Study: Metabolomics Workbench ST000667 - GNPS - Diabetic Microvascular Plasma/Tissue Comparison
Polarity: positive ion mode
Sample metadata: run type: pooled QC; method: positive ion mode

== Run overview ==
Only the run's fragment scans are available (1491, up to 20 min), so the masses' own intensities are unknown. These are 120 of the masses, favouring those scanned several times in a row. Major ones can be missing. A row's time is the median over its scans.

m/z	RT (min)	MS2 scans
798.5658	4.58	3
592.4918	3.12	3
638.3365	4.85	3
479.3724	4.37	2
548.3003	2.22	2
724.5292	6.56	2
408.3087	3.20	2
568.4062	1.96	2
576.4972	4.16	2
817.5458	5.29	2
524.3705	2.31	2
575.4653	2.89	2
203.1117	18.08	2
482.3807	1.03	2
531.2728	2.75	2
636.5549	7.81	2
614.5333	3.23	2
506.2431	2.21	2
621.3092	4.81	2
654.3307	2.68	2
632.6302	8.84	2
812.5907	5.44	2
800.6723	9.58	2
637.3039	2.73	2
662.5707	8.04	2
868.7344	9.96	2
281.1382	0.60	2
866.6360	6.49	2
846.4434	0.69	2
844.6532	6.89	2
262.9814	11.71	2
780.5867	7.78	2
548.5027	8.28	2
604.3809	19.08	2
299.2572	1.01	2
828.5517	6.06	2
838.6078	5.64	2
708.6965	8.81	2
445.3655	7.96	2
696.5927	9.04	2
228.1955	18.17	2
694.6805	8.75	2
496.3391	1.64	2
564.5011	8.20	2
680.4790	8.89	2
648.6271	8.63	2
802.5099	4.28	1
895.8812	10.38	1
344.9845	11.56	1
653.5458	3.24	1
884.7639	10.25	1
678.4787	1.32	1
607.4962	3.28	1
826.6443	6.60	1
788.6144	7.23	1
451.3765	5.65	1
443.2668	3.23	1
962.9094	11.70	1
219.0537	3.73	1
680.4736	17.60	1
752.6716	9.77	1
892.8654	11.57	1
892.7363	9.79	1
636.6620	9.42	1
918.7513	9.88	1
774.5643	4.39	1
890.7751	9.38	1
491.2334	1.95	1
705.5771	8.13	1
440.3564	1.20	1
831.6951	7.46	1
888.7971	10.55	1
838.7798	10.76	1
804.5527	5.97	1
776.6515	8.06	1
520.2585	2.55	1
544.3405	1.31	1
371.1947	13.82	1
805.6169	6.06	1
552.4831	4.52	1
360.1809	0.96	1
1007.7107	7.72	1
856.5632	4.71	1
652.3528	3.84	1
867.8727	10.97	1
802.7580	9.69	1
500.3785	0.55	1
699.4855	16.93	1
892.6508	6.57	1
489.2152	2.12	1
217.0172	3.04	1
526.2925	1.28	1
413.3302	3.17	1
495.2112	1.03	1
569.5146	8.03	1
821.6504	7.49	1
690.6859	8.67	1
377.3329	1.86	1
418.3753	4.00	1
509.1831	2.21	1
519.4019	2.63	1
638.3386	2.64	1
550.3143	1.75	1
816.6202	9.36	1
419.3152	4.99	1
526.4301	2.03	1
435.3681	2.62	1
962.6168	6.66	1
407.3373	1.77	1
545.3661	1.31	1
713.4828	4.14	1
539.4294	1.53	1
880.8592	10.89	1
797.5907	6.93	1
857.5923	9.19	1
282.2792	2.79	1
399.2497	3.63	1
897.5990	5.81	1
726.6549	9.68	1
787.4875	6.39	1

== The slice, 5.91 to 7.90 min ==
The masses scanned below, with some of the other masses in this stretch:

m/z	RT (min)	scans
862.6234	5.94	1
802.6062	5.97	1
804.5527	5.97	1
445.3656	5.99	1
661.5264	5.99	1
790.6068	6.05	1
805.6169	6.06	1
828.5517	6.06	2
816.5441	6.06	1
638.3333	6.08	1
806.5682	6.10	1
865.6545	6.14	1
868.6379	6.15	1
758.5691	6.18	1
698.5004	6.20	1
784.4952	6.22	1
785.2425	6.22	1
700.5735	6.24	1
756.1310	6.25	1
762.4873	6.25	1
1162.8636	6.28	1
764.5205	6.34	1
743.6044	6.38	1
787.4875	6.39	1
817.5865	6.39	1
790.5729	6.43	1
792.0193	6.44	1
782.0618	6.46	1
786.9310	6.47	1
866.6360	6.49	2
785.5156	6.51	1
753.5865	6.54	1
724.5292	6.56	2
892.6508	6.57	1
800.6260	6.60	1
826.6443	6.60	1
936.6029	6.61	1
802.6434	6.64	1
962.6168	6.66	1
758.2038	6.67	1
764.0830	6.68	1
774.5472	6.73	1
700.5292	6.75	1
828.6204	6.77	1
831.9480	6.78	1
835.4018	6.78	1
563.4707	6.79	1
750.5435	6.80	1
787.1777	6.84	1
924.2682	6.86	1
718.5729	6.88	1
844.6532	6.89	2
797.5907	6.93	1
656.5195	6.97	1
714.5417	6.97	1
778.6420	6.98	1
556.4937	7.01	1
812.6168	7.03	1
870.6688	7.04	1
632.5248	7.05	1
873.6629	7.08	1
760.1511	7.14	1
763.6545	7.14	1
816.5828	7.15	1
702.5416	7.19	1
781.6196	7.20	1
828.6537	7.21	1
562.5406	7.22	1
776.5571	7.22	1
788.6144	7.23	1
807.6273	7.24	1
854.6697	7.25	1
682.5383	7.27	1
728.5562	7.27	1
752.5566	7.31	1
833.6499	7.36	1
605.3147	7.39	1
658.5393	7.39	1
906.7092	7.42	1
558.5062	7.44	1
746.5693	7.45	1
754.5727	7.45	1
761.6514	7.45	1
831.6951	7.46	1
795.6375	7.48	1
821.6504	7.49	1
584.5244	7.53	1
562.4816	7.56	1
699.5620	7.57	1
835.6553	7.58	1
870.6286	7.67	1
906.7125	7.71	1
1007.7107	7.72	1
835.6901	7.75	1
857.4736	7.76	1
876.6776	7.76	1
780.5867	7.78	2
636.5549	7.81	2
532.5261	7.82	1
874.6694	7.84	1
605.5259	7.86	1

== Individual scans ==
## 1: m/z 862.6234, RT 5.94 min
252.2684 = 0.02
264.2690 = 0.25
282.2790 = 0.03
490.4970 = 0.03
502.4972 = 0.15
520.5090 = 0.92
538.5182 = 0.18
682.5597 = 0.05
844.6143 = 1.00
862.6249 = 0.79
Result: A weak lead: Hex2Cer 34:1;O2, C46H87NO13, [M+H]+.
Annotated peaks: 264.2690 C18H34N+; 502.4972 C34H64NO+; 520.5090 C34H66NO2+; 538.5182 C34H68NO3+; 682.5597 C40H76NO7+; 844.6143 C46H86NO12+ (H2O lost); 862.6249 C46H88NO13+ (precursor)

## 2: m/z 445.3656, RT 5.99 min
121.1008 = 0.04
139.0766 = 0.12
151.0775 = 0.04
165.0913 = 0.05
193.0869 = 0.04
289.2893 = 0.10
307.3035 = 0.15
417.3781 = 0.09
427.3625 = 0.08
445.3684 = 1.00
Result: Composition C29H49O3+; not identified further.
Structure candidates for C29H48O3 [M+H]+, most likely first: CC(=CCC1=C(C)C(=O)C2(C)OC2(C)C1=O)CCCC(C)CCCC(C)CCCC(C)C (0.08); Cc1c(C)c2c(c(C=O)c1O)CCC(C)(CCCC(C)CCCC(C)CCCC(C)C)O2 (0.04); not listed (0.88)
Annotated peaks: 121.1008 C9H13+; 139.0766 C8H11O2+; 165.0913 C10H13O2+; 193.0869 C11H13O3+; 289.2893 C21H37+; 445.3684 C29H49O3+ (precursor)

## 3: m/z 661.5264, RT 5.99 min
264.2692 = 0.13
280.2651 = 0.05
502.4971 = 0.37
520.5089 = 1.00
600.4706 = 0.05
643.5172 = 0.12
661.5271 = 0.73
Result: Probably PE-Cer 34:1;O2, C36H73N2O6P, as [M+H]+.
Annotated peaks: 264.2692 C18H34N+; 280.2651 C18H34NO+; 502.4971 C34H64NO+; 520.5089 C34H66NO2+; 643.5172 C36H72N2O5P+ (H2O lost); 661.5271 C36H74N2O6P+ (precursor)

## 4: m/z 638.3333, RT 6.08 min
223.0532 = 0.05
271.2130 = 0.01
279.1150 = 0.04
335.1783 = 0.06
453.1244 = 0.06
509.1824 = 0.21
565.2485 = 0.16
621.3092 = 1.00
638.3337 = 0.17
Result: Best ion formula, uncertain: C33H54NO7P2+.
Structure candidates for C33H50O7P2 [M+NH4]+, most likely first: CC(C)(C)c1ccc(OP2OCC3(CO2)COP(=O)(Oc2ccc(C(C)(C)C)cc2C(C)(C)C)OC3)c(C(C)(C)C)c1 (0.39); not listed (0.61)
Annotated peaks: 279.1150 C15H20O3P+; 453.1244 C21H27O7P2+; 565.2485 C29H43O7P2+ (C4H11N lost); 621.3092 C33H51O7P2+ (NH3 lost); 638.3337 C33H54NO7P2+ (precursor)

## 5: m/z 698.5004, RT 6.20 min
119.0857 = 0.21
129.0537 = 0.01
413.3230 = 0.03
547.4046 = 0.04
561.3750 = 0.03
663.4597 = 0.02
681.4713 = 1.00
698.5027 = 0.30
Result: Best ion formula, uncertain: C42H68NO7+.
Structure candidates for C42H64O7 [M+NH4]+, most likely first: CCCCCCCCCCCCCCCCCC(=O)OCC(O)C1OC(c2ccc(C)c(C)c2)OC2COC(c3ccc(C)c(C)c3)OC21 (0.14); not listed (0.86)
Annotated peaks: 119.0857 C9H11+; 681.4713 C42H65O7+ (NH3 lost); 698.5027 C42H68NO7+ (precursor)

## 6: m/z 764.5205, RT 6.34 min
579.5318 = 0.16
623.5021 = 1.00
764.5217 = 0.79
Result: Composition C43H75NO8P+; not identified further.

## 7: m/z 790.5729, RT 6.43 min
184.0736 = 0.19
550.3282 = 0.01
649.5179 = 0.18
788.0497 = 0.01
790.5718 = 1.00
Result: Probably PC O-38:7, C46H80NO7P, as [M+H]+.
Annotated peaks: 184.0736 C5H15NO4P+; 550.3282 C30H49NO6P+; 790.5718 C46H81NO7P+ (precursor)

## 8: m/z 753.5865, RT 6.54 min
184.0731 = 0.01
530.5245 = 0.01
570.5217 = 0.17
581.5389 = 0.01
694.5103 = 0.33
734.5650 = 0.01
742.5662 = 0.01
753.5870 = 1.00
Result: Composition C41H83N2NaO6P+; not identified further. A better scan would help confirm this.

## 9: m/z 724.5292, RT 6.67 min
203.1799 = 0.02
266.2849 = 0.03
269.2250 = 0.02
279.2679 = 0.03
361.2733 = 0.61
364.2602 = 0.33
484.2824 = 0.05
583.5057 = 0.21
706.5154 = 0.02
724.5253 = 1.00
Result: A weak lead: PE O-36:5, C41H74NO7P, [M+H]+.
Annotated peaks: 266.2849 C18H36N+; 269.2250 C20H29+; 279.2679 C19H35O+; 361.2733 C23H37O3+; 364.2602 C18H39NO4P+; 484.2824 C25H43NO6P+; 724.5253 C41H75NO7P+ (precursor)

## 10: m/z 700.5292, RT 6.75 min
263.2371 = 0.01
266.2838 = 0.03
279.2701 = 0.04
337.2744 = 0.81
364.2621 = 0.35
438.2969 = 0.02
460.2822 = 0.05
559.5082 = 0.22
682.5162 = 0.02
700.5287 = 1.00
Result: A weak lead: PE O-34:3, C39H74NO7P, [M+H]+.
Annotated peaks: 279.2701 C19H35O+; 337.2744 C21H37O3+; 460.2822 C23H43NO6P+; 559.5082 C37H67O3+; 700.5287 C39H75NO7P+ (precursor)

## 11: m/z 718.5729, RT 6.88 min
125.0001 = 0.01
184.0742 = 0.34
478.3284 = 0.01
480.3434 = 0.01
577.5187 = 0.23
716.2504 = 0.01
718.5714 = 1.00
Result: [M+H]+ of PC O-32:1, C40H80NO7P (rule-based lipid annotation).
Annotated peaks: 184.0742 C5H15NO4P+; 577.5187 C37H69O4+; 718.5714 C40H81NO7P+ (precursor)

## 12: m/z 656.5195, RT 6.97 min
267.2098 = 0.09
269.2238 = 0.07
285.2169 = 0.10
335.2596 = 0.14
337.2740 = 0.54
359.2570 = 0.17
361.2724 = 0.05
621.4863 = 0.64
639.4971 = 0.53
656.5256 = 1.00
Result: Lipid: DG 18:2_20:5 (C41H66O5, [M+NH4]+).
Annotated peaks: 267.2098 C20H27+; 335.2596 C21H35O3+; 337.2740 C21H37O3+; 359.2570 C23H35O3+; 361.2724 C23H37O3+; 621.4863 C41H65O4+ (H2O + NH3 lost); 639.4971 C41H67O5+ (NH3 lost); 656.5256 C41H70NO5+ (precursor)

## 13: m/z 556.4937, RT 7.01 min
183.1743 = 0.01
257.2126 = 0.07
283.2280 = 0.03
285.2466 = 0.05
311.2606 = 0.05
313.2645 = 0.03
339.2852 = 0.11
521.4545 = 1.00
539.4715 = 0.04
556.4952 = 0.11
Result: Likely formula C33H62O5 ([M+NH4]+, ion C33H66NO5+). Class: Glycerolipids.
Annotated peaks: 257.2126 C15H29O3+; 311.2606 C19H35O3+; 521.4545 C33H61O4+ (H2O + NH3 lost); 556.4952 C33H66NO5+ (precursor)

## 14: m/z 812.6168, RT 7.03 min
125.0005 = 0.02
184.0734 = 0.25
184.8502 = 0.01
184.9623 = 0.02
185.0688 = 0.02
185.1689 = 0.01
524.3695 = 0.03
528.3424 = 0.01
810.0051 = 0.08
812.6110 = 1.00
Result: PC 38:3, C46H86NO8P, [M+H]+; phosphatidylcholine by its class-specific fragments. Sum composition; the individual chains are not resolved.
Annotated peaks: 125.0005 C2H6O4P+; 184.0734 C5H15NO4P+; 524.3695 C26H55NO7P+; 528.3424 C28H51NO6P+; 812.6110 C46H87NO8P+ (precursor)

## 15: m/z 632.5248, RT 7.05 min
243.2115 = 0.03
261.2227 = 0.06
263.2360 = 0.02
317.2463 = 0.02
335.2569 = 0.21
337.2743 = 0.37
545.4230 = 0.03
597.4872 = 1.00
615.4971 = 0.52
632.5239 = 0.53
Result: Level 3: DG 18:2_18:3 | C39H66O5 | [M+NH4]+.
Annotated peaks: 261.2227 C18H29O+; 335.2569 C21H35O3+; 337.2743 C21H37O3+; 597.4872 C39H65O4+ (H2O + NH3 lost); 615.4971 C39H67O5+ (NH3 lost); 632.5239 C39H70NO5+ (precursor)

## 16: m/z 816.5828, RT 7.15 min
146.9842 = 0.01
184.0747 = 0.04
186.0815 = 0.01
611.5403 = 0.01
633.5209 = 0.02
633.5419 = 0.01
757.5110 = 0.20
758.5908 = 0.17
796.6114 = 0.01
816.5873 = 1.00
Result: A weak lead: PC O-38:5, C46H84NO7P, [M+Na]+. Another ion of the same compound would help confirm this.
Annotated peaks: 757.5110 C43H75NaO7P+ (C3H9N lost); 816.5873 C46H84NNaO7P+ (precursor)

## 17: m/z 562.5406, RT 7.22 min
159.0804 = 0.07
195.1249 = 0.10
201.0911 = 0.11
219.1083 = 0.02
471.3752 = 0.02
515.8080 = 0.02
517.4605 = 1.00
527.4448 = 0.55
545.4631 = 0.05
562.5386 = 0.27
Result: Best ion formula, uncertain: C33H72NO5+. Some main peaks are unassigned, so the spectrum may be mixed.

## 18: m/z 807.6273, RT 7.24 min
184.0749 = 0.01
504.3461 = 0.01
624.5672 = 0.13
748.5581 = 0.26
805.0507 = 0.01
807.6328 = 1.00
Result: Probably SM 40:2;O2, C45H89N2O6P, as [M+Na]+. A better scan would help confirm this.
Annotated peaks: 748.5581 C42H80NNaO6P+ (C3H9N lost); 807.6328 C45H89N2NaO6P+ (precursor)

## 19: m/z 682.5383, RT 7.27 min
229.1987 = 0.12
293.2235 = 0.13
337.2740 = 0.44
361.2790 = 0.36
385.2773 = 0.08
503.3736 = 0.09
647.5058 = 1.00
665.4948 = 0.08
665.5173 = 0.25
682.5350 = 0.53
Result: Precursor ion composition C43H72NO5+; no structure assigned.
Annotated peaks: 337.2740 C21H37O3+; 361.2790 C26H35N+•; 385.2773 C25H37O3+; 503.3736 C31H51O5+; 647.5058 C43H67O4+ (H2O + NH3 lost); 665.5173 C43H69O5+ (NH3 lost); 682.5350 C43H72NO5+ (precursor)

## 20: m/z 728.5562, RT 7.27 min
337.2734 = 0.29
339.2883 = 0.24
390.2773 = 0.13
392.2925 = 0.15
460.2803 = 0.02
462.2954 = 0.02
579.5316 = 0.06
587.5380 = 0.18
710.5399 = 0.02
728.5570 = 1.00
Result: Likely formula C41H78NO7P ([M+H]+, ion C41H79NO7P+). Class: Glycerophospholipids.
Annotated peaks: 337.2734 C21H37O3+; 339.2883 C21H39O3+; 392.2925 C20H43NO4P+; 460.2803 C23H43NO6P+; 587.5380 C39H71O3+; 728.5570 C41H79NO7P+ (precursor)

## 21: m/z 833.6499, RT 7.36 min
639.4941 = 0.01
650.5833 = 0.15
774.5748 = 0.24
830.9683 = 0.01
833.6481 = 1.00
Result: Lipid SM 42:3;O2 (C47H91N2O6P, [M+Na]+); chains and positions are not fixed.
Annotated peaks: 774.5748 C44H82NNaO6P+ (C3H9N lost); 833.6481 C47H91N2NaO6P+ (precursor)

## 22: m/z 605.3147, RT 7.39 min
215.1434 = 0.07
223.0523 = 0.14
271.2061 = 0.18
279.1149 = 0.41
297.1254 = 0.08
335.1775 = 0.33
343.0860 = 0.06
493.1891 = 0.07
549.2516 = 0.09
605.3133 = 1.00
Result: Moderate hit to Bis (2,4-di-tert-butylphenyl) pentaerythritol diphosphite, CC(C)(C)c1ccc(OP2OCC3(CO2)COP(Oc2ccc(C(C)(C)C)cc2C(C)(C)C)OC3)c(C(C)(C)C)c1; C33H50O6P2 as [M+H]+. The formula is firmer than the structure.
Annotated peaks: 215.1434 C15H19O+; 223.0523 C11H12O3P+; 271.2061 C19H27O+; 605.3133 C33H51O6P2+ (precursor)

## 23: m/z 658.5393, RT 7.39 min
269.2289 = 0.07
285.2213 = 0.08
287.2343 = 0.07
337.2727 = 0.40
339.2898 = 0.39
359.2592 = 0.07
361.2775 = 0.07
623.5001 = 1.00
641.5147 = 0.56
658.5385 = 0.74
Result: Lipid: DG 38:6 (C41H68O5, [M+NH4]+).
Annotated peaks: 269.2289 C20H29+; 285.2213 C20H29O+; 337.2727 C21H37O3+; 339.2898 C21H39O3+; 359.2592 C23H35O3+; 641.5147 C41H69O5+ (NH3 lost); 658.5385 C41H72NO5+ (precursor)

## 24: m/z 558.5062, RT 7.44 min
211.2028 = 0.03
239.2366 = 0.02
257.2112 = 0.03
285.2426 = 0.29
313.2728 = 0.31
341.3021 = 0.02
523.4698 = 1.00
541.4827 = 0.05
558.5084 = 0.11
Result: Level 3: DG 14:0_16:0 | C33H64O5 | [M+NH4]+. Branching and the place of the chain on the backbone are not determined.
Annotated peaks: 285.2426 C17H33O3+; 313.2728 C19H37O3+; 523.4698 C33H63O4+ (H2O + NH3 lost); 541.4827 C33H65O5+ (NH3 lost); 558.5084 C33H68NO5+ (precursor)

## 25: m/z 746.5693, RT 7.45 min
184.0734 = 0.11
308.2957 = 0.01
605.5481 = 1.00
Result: Composition C41H81NO8P+; not identified further. Class: Glycerophospholipids.
Annotated peaks: 184.0734 C5H15NO4P+; 605.5481 C39H73O4+

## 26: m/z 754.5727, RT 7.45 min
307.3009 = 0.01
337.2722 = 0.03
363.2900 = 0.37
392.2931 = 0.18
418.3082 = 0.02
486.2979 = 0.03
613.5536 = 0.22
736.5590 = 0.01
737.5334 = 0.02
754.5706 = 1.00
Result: A weak lead: PE O-38:4, C43H80NO7P, [M+H]+.
Annotated peaks: 337.2722 C21H37O3+; 363.2900 C23H39O3+; 418.3082 C22H45NO4P+; 486.2979 C25H45NO6P+; 613.5536 C41H73O3+; 754.5706 C43H81NO7P+ (precursor)

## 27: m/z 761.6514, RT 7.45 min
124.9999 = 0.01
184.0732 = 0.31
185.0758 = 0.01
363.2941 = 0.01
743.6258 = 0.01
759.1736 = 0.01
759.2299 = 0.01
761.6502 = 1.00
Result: Fragments are those of a sphingomyelin. Mass fits SM 38:0;O2, C43H89N2O6P, as [M+H]+. Only the total of carbons and double bonds is known.
Annotated peaks: 184.0732 C5H15NO4P+; 761.6502 C43H90N2O6P+ (precursor)

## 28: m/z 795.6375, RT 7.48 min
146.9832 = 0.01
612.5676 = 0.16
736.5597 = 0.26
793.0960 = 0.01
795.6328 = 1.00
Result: Likely formula C44H89N2O6P ([M+Na]+, ion C44H89N2NaO6P+). Class: Sphingolipids.
Annotated peaks: 736.5597 C41H80NNaO6P+ (C3H9N lost); 795.6328 C44H89N2NaO6P+ (precursor)

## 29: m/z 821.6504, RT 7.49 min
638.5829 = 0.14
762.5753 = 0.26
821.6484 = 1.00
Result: Likely formula C46H91N2O6P ([M+Na]+, ion C46H91N2NaO6P+). Class: Sphingolipids.
Annotated peaks: 762.5753 C43H82NNaO6P+ (C3H9N lost); 821.6484 C46H91N2NaO6P+ (precursor)

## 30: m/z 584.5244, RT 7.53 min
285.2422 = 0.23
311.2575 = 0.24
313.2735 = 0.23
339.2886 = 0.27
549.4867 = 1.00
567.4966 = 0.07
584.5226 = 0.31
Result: DG 32:1, C35H66O5, [M+NH4]+; diacylglycerol by its class-specific fragments.
Annotated peaks: 285.2422 C17H33O3+; 311.2575 C19H35O3+; 313.2735 C19H37O3+; 339.2886 C21H39O3+; 549.4867 C35H65O4+ (H2O + NH3 lost); 567.4966 C35H67O5+ (NH3 lost); 584.5226 C35H70NO5+ (precursor)

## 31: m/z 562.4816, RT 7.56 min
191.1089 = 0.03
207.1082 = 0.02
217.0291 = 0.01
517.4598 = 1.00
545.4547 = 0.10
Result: Best formula C35H60O4 as [M+NH4]+; not identified further.
Annotated peaks: 517.4598 C34H61O3+ (CH3NO lost); 545.4547 C35H61O4+ (NH3 lost)

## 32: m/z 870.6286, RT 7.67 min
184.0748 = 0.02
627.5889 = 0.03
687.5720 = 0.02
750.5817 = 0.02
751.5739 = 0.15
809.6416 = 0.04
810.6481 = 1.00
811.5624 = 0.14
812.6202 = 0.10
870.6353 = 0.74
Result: Likely formula C50H90NO7P ([M+Na]+, ion C50H90NNaO7P+).
Annotated peaks: 811.5624 C47H81NaO7P+ (C3H9N lost); 870.6353 C50H90NNaO7P+ (precursor)

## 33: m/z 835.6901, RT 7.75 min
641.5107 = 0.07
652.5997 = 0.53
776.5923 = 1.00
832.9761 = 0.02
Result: Best ion formula, uncertain: C50H92NO8+. The selected precursor is its M+1 isotope peak.

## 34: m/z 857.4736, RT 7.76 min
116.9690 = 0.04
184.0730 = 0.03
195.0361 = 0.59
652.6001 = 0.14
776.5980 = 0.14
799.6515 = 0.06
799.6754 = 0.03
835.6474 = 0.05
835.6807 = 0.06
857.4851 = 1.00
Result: Best ion formula, uncertain: C46H75KO10P+. Another ion of the same compound would help confirm this.

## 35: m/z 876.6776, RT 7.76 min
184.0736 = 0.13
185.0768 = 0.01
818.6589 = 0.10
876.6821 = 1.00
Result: Best ion formula, uncertain: C52H95NO7P+.
Annotated peaks: 184.0736 C5H15NO4P+; 818.6589 C50H91O6P+•; 876.6821 C52H95NO7P+ (precursor)

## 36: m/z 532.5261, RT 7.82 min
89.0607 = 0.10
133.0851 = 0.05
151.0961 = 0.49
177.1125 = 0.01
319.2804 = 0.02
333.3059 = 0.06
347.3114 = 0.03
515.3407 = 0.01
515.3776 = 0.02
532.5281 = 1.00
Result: Likely formula C32H66O4 ([M+NH4]+, ion C32H70NO4+).
Structure candidates for C32H66O4 [M+NH4]+, most likely first: 2-[2-(2-hexacosoxyethoxy)ethoxy]ethanol, CCCCCCCCCCCCCCCCCCCCCCCCCCOCCOCCOCCO (0.37); 1-[2-[2-(2-tridecoxyethoxy)ethoxy]ethoxy]tridecane, CCCCCCCCCCCCCOCCOCCOCCOCCCCCCCCCCCCC (0.12); not listed (0.51)
Annotated peaks: 151.0961 C6H15O4+; 532.5281 C32H70NO4+ (precursor)

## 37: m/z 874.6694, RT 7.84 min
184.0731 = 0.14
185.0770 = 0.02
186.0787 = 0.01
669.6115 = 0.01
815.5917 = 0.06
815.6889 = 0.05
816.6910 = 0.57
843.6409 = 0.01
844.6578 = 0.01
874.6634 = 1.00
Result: Best ion formula, uncertain: C52H93NO7P+.

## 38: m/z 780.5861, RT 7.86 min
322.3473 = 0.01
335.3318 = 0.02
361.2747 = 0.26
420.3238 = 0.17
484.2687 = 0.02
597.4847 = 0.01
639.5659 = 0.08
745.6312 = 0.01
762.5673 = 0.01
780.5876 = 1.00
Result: Likely formula C45H82NO7P ([M+H]+, ion C45H83NO7P+). Class: Glycerophospholipids.
Annotated peaks: 322.3473 C22H44N+; 335.3318 C23H43O+; 361.2747 C23H37O3+; 420.3238 C22H47NO4P+; 780.5876 C45H83NO7P+ (precursor)

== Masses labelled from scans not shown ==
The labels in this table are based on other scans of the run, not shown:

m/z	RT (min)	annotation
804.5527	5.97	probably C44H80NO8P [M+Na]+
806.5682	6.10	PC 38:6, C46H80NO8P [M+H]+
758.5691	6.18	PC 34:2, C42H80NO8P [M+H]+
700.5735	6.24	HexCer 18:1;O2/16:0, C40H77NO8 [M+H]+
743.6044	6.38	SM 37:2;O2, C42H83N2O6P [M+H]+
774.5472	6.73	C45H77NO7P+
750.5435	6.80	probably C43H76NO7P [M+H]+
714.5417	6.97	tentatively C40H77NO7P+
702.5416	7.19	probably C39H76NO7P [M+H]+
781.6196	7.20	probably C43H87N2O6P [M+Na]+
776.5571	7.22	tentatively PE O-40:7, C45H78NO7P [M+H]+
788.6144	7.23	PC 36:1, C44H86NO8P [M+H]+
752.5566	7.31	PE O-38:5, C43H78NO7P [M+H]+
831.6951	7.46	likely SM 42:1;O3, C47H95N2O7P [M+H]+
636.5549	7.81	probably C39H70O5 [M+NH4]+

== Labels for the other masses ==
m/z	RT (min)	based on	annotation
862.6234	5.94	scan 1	tentatively Hex2Cer 34:1;O2, C46H87NO13 [M+H]+
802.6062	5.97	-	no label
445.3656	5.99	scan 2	C29H49O3+
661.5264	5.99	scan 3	likely PE-Cer 34:1;O2, C36H73N2O6P [M+H]+
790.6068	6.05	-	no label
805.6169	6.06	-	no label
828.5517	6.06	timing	probably [M+Na]+ of the molecule that gives 806.5682 (PC 38:6)
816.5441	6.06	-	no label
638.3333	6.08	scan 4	tentatively C33H54NO7P2+
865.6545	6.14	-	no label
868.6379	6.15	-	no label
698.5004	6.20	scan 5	tentatively C42H68NO7+
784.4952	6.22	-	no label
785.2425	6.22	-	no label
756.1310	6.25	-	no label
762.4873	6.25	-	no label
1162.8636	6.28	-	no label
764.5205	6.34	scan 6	probably C43H75NO8P+
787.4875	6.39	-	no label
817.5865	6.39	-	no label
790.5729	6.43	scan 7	likely PC O-38:7, C46H80NO7P [M+H]+
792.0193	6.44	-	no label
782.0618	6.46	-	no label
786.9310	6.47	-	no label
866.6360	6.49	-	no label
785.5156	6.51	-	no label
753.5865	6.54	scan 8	probably C41H83N2NaO6P+
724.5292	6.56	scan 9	tentatively PE O-36:5, C41H74NO7P [M+H]+
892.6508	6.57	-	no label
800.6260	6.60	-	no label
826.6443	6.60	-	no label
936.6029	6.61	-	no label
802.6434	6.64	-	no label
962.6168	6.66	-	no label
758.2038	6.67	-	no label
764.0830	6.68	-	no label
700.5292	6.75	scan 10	tentatively PE O-34:3, C39H74NO7P [M+H]+
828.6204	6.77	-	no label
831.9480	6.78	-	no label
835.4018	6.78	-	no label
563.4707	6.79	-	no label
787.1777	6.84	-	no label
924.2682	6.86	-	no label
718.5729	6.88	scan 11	PC O-32:1, C40H80NO7P [M+H]+
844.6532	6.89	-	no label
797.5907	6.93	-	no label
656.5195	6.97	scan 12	DG 18:2_20:5, C41H66O5 [M+NH4]+
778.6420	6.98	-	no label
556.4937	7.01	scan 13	probably C33H62O5 [M+NH4]+
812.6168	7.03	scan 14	PC 38:3, C46H86NO8P [M+H]+
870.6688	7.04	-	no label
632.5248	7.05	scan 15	DG 18:2_18:3, C39H66O5 [M+NH4]+
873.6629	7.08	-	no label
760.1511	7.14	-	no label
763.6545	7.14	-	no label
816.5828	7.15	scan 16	tentatively PC O-38:5, C46H84NO7P [M+Na]+
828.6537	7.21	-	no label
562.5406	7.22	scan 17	tentatively C33H72NO5+ (the spectrum may be mixed)
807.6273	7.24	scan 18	likely SM 40:2;O2, C45H89N2O6P [M+Na]+
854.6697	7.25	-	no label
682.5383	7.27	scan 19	C43H72NO5+
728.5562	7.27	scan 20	probably C41H78NO7P [M+H]+
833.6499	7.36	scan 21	SM 42:3;O2, C47H91N2O6P [M+Na]+
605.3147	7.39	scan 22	tentatively Bis (2,4-di-tert-butylphenyl) pentaerythritol diphosphite or an isomer, C33H50O6P2 [M+H]+, usually a lab contaminant
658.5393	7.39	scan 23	DG 38:6, C41H68O5 [M+NH4]+
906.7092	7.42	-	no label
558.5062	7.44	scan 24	DG 14:0_16:0, C33H64O5 [M+NH4]+
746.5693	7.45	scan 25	C41H81NO8P+
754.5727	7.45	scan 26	tentatively PE O-38:4, C43H80NO7P [M+H]+
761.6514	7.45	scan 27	SM 38:0;O2, C43H89N2O6P [M+H]+
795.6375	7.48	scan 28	probably C44H89N2O6P [M+Na]+
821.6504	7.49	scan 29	probably C46H91N2O6P [M+Na]+
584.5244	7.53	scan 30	DG 32:1, C35H66O5 [M+NH4]+
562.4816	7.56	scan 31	probably C35H60O4 [M+NH4]+
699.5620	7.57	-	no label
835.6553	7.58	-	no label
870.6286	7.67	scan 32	probably C50H90NO7P [M+Na]+
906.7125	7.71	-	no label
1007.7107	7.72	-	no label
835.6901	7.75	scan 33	perhaps an isotope peak of C50H92NO8+
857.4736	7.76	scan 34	tentatively C46H75KO10P+
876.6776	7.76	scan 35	tentatively C52H95NO7P+
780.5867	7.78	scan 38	probably C45H82NO7P [M+H]+
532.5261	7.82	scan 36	probably C32H66O4 [M+NH4]+
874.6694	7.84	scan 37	tentatively C52H93NO7P+
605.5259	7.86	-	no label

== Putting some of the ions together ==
- At 6.10 min, 2 masses probably come from one molecule, PC 38:6 (C46H80NO8P): 806.5682 [M+H]+ and 828.5517 [M+Na]+.